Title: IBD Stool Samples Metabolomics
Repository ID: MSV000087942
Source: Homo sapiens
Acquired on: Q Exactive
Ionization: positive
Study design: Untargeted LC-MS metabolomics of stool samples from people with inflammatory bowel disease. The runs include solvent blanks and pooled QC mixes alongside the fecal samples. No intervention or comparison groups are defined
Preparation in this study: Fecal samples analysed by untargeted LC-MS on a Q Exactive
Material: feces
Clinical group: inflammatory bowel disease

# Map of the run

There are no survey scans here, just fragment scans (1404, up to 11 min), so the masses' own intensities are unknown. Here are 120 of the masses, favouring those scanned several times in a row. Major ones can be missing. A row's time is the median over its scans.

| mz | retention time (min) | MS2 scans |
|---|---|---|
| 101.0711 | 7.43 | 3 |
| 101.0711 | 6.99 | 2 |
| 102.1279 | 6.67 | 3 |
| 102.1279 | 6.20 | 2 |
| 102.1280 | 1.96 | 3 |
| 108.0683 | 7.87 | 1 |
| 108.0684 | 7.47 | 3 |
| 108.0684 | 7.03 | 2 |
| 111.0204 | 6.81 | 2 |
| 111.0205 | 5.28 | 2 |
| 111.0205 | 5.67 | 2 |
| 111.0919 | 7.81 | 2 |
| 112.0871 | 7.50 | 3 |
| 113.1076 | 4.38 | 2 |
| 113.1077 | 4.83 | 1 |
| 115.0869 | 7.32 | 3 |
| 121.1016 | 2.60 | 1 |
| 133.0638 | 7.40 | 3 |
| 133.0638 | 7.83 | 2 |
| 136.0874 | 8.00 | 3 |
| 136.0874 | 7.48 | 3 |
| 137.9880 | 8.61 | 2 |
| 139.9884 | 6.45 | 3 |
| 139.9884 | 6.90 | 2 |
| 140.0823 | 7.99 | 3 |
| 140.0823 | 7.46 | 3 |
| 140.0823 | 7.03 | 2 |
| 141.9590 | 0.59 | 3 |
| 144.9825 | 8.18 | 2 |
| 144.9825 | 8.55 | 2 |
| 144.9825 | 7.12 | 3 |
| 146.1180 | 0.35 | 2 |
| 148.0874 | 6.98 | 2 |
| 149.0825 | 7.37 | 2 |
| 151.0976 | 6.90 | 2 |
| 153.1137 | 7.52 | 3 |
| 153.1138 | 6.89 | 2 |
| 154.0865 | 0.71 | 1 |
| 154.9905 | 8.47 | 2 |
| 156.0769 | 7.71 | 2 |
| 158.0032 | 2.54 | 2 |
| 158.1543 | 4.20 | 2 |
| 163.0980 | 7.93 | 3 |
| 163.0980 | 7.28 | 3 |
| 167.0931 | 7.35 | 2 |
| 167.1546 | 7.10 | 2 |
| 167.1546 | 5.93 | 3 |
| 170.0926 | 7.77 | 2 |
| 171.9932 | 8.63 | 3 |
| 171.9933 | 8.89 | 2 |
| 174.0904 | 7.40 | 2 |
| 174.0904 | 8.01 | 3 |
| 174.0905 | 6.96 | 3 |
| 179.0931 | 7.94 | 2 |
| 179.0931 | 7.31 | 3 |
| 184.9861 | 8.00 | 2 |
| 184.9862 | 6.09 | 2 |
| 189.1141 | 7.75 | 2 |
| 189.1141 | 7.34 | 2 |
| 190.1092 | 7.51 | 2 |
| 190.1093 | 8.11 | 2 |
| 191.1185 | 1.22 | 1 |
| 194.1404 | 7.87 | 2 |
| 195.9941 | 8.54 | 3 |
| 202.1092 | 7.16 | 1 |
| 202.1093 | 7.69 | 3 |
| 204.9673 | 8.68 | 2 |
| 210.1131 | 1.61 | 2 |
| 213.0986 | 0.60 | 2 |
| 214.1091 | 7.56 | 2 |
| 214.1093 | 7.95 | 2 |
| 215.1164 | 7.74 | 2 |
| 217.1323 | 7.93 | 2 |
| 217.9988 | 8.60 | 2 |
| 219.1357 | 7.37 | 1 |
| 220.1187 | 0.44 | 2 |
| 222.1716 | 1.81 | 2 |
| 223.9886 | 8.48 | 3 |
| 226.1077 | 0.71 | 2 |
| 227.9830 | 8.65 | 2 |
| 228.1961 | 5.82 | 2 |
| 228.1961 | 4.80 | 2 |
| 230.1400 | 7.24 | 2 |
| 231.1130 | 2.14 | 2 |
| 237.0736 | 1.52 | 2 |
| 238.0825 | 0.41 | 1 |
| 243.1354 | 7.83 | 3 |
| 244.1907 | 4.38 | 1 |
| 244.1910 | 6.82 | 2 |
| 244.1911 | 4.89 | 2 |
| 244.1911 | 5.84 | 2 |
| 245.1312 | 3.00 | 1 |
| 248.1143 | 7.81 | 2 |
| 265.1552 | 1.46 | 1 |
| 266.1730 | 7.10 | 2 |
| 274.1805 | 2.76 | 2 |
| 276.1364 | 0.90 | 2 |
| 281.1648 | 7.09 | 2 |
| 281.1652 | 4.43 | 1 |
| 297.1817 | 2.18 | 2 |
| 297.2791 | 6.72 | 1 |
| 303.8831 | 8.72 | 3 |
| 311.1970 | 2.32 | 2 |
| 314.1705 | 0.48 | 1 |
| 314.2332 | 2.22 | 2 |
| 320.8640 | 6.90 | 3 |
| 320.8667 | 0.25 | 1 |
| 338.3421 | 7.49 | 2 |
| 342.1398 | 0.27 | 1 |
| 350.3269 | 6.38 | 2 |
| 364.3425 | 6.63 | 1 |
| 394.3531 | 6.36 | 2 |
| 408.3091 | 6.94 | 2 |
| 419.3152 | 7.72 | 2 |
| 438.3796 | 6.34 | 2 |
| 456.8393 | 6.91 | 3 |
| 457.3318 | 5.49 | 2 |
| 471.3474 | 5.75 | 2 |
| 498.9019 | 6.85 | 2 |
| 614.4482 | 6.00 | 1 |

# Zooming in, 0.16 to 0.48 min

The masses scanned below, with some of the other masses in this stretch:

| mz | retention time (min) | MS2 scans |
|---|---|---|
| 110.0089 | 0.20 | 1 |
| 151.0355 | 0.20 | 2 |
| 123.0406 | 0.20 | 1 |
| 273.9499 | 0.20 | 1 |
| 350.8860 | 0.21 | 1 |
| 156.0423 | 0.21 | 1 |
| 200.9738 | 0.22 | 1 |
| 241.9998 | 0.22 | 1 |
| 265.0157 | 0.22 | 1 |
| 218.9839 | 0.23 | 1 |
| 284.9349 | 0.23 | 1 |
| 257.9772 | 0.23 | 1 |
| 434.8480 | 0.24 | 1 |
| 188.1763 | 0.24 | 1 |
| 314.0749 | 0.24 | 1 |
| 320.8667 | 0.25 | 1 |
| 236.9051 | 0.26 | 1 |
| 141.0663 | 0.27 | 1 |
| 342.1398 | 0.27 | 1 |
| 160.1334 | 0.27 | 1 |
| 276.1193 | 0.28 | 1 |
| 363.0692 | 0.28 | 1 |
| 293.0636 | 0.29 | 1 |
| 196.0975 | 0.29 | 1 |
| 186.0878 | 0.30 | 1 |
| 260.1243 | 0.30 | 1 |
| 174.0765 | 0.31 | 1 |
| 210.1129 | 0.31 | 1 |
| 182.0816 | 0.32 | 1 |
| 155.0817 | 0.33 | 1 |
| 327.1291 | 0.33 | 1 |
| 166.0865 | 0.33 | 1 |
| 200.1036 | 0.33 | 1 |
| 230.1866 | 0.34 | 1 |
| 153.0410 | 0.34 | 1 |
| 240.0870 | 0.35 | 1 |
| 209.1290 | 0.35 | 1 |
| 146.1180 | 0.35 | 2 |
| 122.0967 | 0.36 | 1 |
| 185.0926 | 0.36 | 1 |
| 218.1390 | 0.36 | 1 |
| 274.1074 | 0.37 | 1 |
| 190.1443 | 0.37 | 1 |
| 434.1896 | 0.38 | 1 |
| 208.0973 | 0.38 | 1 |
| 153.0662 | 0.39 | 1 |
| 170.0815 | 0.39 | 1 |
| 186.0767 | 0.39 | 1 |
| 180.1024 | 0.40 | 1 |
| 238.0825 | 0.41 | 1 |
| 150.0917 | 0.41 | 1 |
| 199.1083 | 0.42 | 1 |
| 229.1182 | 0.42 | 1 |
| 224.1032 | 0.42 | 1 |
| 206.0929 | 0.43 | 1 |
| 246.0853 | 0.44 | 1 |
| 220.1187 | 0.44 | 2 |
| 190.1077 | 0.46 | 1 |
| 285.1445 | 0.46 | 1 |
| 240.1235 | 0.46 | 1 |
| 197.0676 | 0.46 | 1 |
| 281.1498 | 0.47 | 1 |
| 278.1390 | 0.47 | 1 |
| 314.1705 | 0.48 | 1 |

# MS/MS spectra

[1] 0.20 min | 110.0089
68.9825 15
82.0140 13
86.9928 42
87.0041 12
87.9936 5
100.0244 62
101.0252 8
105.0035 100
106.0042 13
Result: Reads as magnesium adduct ion (MgC3H4NO2+). Estimated probability 0.96.

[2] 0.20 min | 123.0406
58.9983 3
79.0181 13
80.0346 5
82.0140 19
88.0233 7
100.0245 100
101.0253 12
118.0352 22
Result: Reads as magnesium adduct ion (MgC4H7N2O+). Estimated probability 0.60.

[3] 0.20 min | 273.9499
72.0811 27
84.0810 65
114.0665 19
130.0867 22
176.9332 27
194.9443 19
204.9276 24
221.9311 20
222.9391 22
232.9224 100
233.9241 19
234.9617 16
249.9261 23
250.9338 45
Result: Reads as inorganic or metal-containing ion. Estimated probability 0.80.

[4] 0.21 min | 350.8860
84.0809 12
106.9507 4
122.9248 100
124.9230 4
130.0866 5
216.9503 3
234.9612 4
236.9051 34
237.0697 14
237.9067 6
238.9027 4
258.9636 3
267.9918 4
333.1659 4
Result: Reads as inorganic or metal-containing ion. A better scan would help confirm this. Estimated probability 0.78.

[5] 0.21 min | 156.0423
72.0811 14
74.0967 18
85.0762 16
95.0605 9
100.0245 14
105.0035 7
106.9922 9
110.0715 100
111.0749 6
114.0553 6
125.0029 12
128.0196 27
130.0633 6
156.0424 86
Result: Tentative composition C5H11KNO2+. Another ion of the same compound would help confirm this. Much of the strong signal is not assigned to this ion.

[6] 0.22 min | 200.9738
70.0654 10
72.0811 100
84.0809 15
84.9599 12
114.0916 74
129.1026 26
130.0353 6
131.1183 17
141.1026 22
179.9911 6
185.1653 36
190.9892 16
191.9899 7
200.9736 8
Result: No annotation.

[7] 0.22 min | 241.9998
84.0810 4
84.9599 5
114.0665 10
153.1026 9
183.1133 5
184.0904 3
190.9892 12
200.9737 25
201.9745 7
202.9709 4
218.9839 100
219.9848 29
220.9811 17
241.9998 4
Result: Reads as inorganic or metal-containing ion. A better scan would help confirm this. Estimated probability 0.78.

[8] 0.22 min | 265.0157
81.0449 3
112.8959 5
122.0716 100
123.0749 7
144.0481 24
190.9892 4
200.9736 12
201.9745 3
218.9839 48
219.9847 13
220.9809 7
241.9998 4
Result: Reads as inorganic or metal-containing ion. A better scan would help confirm this. Estimated probability 0.78.

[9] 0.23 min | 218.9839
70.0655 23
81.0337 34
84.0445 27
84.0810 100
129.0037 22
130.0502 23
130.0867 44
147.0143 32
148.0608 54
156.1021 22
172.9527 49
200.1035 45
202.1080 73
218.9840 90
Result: Tentative composition C7H4N2NaO3S+. This spectrum alone may not be enough to confirm it.

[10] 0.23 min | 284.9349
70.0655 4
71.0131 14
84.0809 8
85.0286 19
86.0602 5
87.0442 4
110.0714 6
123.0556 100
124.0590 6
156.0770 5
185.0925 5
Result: Low-mass fragments fit 84.0809 C5H10N+, 71.0131 C3H3O2+.

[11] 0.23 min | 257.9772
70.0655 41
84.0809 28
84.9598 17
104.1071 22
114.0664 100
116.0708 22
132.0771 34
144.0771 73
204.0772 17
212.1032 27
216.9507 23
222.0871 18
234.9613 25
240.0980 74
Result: Reads as inorganic or metal-containing ion. A better scan would help confirm this. Estimated probability 0.78.

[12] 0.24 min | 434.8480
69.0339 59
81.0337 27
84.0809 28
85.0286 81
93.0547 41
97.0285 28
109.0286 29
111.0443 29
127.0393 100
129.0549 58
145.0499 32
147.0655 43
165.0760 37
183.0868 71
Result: Reads as inorganic or metal-containing ion. A better scan would help confirm this. Estimated probability 0.72.

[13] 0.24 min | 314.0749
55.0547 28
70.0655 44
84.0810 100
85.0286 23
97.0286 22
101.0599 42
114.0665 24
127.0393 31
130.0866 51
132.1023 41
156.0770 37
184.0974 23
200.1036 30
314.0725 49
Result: Tentative composition C10H17KN3O6+. Another ion of the same compound would help confirm this. Estimated probability 0.67.
Annotated peaks:
314.0725: C10H17KN3O6+ (precursor)
200.1036: C8H14N3O3+
184.0974: C9H14NO3+
156.0770: C6H10N3O2+
132.1023: C6H14NO2+
130.0866: C6H12NO2+
127.0393: C6H7O3+
114.0665: C4H8N3O+
101.0599: C5H9O2+
97.0286: C5H5O2+
85.0286: C4H5O2+
84.0810: C5H10N+
70.0655: C4H8N+
55.0547: C4H7+

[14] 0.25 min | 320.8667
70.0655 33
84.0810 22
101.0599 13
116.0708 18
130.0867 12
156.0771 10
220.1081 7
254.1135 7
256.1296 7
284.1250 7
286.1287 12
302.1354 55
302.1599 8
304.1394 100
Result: Reads as inorganic or metal-containing ion. A better scan would help confirm this. Estimated probability 0.70.

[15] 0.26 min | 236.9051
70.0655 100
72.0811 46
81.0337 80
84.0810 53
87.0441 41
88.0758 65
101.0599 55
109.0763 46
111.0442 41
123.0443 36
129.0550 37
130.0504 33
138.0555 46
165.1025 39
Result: No annotation.

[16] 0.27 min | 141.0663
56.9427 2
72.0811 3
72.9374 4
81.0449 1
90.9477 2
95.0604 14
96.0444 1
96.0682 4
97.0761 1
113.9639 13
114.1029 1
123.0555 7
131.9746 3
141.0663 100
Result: C6H9N2O2+; most likely C6H8N2O2 as [M+H]+. No structure assigned.

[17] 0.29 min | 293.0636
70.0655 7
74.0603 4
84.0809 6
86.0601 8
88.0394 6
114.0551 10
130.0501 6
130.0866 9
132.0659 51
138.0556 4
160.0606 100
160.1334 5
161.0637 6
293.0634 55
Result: The ion is C12H14NaO7+. Another ion of the same compound would help confirm this. Much of the strong signal is not assigned to this ion.

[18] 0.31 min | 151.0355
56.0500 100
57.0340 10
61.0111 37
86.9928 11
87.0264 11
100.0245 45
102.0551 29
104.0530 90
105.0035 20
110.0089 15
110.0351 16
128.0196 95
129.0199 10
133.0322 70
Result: Reads as magnesium adduct ion (MgC5H7N2O2+). A better scan would help confirm this. Estimated probability 0.77.

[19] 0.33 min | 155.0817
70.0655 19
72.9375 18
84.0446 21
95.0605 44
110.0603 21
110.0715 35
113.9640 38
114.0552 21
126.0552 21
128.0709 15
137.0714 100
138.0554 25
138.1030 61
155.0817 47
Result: C7H11N2O2+; most likely C7H10N2O2 as [M+H]+. No structure assigned. Estimated probability 0.78.
Annotated peaks:
155.0817: C7H11N2O2+ (precursor)
138.0554: C7H8NO2+
137.0714: C7H9N2O+
128.0709: C6H10NO2+
126.0552: C6H8NO2+
114.0552: C5H8NO2+
110.0603: C6H8NO+
95.0605: C5H7N2+
84.0446: C4H6NO+
70.0655: C4H8N+

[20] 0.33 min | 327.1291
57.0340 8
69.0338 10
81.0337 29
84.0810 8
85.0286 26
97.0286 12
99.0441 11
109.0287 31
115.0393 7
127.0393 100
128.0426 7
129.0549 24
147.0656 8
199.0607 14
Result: The ion is C12H23O10+. Estimated probability 1.00.
Annotated peaks:
199.0607: C9H11O5+
147.0656: C6H11O4+
129.0549: C6H9O3+
127.0393: C6H7O3+
115.0393: C5H7O3+
109.0287: C6H5O2+
99.0441: C5H7O2+
97.0286: C5H5O2+
85.0286: C4H5O2+
81.0337: C5H5O+
69.0338: C4H5O+
57.0340: C3H5O+
Possible structures for C12H24O11 [M+H-H2O]+ (probability):
maltitol, OCC(O)C(O)C(OC1OC(CO)C(O)C(O)C1O)C(O)CO: 28%
alpha-Galf-(1->2)-Gal-OH, OCC(O)C(O)C(O)C(CO)OC1OC(C(O)CO)C(O)C1O: 3%
other: 69%

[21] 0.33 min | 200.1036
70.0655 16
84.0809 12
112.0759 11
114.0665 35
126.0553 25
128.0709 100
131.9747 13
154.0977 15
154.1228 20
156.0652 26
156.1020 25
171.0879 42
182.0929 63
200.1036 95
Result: Tentative composition C8H14N3O3+. Estimated probability 0.90.
Annotated peaks:
200.1036: C8H14N3O3+ (precursor)
182.0929: C8H12N3O2+
156.0652: C7H10NO3+
154.0977: C7H12N3O+
128.0709: C6H10NO2+
126.0553: C6H8NO2+
114.0665: C4H8N3O+
112.0759: C6H10NO+
84.0809: C5H10N+
70.0655: C4H8N+

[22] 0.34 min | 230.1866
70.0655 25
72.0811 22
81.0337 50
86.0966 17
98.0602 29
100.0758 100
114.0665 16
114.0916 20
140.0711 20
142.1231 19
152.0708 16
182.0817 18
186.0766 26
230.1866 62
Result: Tentative composition C11H24N3O2+. Estimated probability 0.68.
Annotated peaks:
230.1866: C11H24N3O2+ (precursor)
142.1231: C8H16NO+
114.0916: C6H12NO+
114.0665: C4H8N3O+
100.0758: C5H10NO+
98.0602: C5H8NO+
86.0966: C5H12N+
81.0337: C5H5O+
72.0811: C4H10N+
70.0655: C4H8N+
Possible structures for C11H23N3O2 [M+H]+ (probability):
diacetylspermidine, CC(=O)N(CCCCNCCCN)C(C)=O: 15%
other: 85%

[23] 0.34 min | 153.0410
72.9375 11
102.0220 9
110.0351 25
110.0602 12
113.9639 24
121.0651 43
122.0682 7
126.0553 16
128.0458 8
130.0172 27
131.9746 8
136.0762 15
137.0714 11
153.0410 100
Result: C5H5N4O2+; most likely C5H4N4O2 as [M+H]+. No structure assigned.

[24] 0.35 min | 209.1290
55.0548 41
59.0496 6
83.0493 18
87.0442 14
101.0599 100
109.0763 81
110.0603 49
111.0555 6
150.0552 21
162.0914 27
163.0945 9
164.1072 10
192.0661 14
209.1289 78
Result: Tentative composition C11H17N2O2+. Estimated probability 0.84.
Annotated peaks:
209.1289: C11H17N2O2+ (precursor)
164.1072: C10H14NO+
162.0914: C10H12NO+
150.0552: C8H8NO2+
111.0555: C5H7N2O+
110.0603: C6H8NO+
109.0763: C6H9N2+
101.0599: C5H9O2+
87.0442: C4H7O2+
83.0493: C5H7O+
59.0496: C3H7O+
55.0548: C4H7+

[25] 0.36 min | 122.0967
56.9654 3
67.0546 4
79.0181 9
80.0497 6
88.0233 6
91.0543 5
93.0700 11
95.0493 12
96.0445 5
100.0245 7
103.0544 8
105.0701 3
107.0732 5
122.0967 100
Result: C8H12N+; most likely C8H11N as [M+H]+. No structure assigned.

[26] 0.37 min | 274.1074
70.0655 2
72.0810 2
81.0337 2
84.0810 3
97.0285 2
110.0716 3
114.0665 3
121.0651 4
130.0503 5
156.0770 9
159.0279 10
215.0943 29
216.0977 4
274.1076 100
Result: Low-mass fragments fit 156.0770 C6H10N3O2+, 130.0503 C5H8NO3+, 121.0651 C8H9O+, 114.0665 C4H8N3O+, 110.0716 C5H8N3+, 97.0285 C5H5O2+, 84.0810 C5H10N+, 81.0337 C5H5O+, 72.0810 C4H10N+, 70.0655 C4H8N+.

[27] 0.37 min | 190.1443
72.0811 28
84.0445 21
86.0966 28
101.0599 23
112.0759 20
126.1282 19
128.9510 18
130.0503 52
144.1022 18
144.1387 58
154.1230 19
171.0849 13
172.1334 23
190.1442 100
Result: C9H20NO3+; most likely C9H19NO3 as [M+H]+. No structure assigned. A better scan would help confirm this. Estimated probability 0.86.
Annotated peaks:
190.1442: C9H20NO3+ (precursor)
172.1334: C9H18NO2+
154.1230: C9H16NO+
144.1387: C8H18NO+
144.1022: C7H14NO2+
126.1282: C8H16N+
112.0759: C6H10NO+
101.0599: C5H9O2+
86.0966: C5H12N+
84.0445: C4H6NO+
72.0811: C4H10N+

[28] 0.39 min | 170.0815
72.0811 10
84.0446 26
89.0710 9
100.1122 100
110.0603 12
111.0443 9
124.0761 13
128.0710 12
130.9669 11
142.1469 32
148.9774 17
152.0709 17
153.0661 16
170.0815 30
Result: Tentative composition C8H12NO3+. Much of the strong signal is not assigned to this ion.

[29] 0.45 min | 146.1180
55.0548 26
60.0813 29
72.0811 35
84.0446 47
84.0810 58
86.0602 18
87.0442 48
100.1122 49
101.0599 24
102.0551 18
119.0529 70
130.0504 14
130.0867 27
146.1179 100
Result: The ion is C7H16NO2+. Estimated probability 1.00.
Annotated peaks:
146.1179: C7H16NO2+ (precursor)
130.0867: C6H12NO2+
102.0551: C4H8NO2+
101.0599: C5H9O2+
100.1122: C6H14N+
87.0442: C4H7O2+
86.0602: C4H8NO+
84.0810: C5H10N+
84.0446: C4H6NO+
72.0811: C4H10N+
60.0813: C3H10N+
55.0548: C4H7+

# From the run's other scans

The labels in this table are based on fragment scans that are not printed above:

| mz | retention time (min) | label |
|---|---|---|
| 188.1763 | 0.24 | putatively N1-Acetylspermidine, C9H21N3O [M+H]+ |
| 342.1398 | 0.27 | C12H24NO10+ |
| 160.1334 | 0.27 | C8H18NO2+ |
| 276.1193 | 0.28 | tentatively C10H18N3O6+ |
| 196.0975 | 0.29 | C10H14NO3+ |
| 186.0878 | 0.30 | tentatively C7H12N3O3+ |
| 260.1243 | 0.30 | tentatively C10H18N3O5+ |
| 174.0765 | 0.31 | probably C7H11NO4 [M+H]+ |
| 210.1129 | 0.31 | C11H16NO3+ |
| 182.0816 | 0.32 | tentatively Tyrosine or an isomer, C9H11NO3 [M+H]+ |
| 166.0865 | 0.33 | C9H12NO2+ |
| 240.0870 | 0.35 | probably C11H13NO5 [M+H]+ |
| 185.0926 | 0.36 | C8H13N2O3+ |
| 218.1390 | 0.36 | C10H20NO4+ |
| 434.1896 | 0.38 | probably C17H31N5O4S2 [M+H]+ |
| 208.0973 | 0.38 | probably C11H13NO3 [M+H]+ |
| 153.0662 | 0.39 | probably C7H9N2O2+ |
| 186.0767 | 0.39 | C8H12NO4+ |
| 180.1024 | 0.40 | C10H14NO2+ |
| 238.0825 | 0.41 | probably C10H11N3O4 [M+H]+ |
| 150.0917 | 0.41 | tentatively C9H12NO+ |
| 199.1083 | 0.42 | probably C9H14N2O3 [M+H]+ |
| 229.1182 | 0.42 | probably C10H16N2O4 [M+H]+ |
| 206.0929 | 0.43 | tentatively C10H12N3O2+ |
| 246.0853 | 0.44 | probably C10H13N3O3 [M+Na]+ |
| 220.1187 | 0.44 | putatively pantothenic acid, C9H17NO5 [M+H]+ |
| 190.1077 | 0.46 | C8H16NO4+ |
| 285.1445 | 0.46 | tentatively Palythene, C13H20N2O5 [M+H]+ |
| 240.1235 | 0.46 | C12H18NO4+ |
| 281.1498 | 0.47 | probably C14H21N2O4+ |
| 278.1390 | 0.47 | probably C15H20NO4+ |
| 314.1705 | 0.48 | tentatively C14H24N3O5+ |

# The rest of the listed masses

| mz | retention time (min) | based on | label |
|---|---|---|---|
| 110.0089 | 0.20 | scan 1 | probably a magnesium adduct ion |
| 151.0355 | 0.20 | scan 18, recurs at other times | probably a magnesium adduct ion (perhaps background, or a peak's tail) |
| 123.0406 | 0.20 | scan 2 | probably a magnesium adduct ion |
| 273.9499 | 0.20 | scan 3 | probably an inorganic or metal-containing ion |
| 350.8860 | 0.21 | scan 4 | probably an inorganic or metal-containing ion |
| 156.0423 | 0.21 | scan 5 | tentatively C5H11KNO2+ (the spectrum may be mixed) |
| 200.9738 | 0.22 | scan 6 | unknown |
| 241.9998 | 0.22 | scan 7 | probably an inorganic or metal-containing ion |
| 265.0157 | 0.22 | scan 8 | probably an inorganic or metal-containing ion |
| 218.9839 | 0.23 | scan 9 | tentatively C7H4N2NaO3S+ |
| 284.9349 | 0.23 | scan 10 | unknown |
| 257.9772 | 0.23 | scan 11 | probably an inorganic or metal-containing ion |
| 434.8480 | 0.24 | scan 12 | probably an inorganic or metal-containing ion |
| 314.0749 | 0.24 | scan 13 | tentatively C10H17KN3O6+ |
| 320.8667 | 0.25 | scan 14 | probably an inorganic or metal-containing ion |
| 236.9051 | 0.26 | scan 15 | unknown |
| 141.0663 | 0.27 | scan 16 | probably C6H8N2O2 [M+H]+ |
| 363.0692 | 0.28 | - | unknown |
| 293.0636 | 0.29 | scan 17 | probably C12H14NaO7+ (the spectrum may be mixed) |
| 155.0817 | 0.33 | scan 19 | probably C7H10N2O2 [M+H]+ |
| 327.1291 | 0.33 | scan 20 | C12H23O10+ |
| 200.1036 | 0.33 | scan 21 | tentatively C8H14N3O3+ |
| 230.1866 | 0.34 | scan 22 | tentatively C11H24N3O2+ |
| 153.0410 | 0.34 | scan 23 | probably C5H4N4O2 [M+H]+ |
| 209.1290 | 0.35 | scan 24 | tentatively C11H17N2O2+ |
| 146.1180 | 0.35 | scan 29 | C7H16NO2+ |
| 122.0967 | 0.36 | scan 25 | probably C8H11N [M+H]+ |
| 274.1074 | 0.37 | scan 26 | unknown |
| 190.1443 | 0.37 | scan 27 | probably C9H19NO3 [M+H]+ |
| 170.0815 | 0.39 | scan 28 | tentatively C8H12NO3+ (the spectrum may be mixed) |
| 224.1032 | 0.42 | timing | probably [M+H]+ of the molecule that gives 246.0853 (C10H13N3O3) |
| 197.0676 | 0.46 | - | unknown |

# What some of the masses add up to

- At 0.44 min, 2 masses probably come from one molecule, C10H13N3O3: 246.0853 [M+Na]+ and 224.1032 [M+H]+.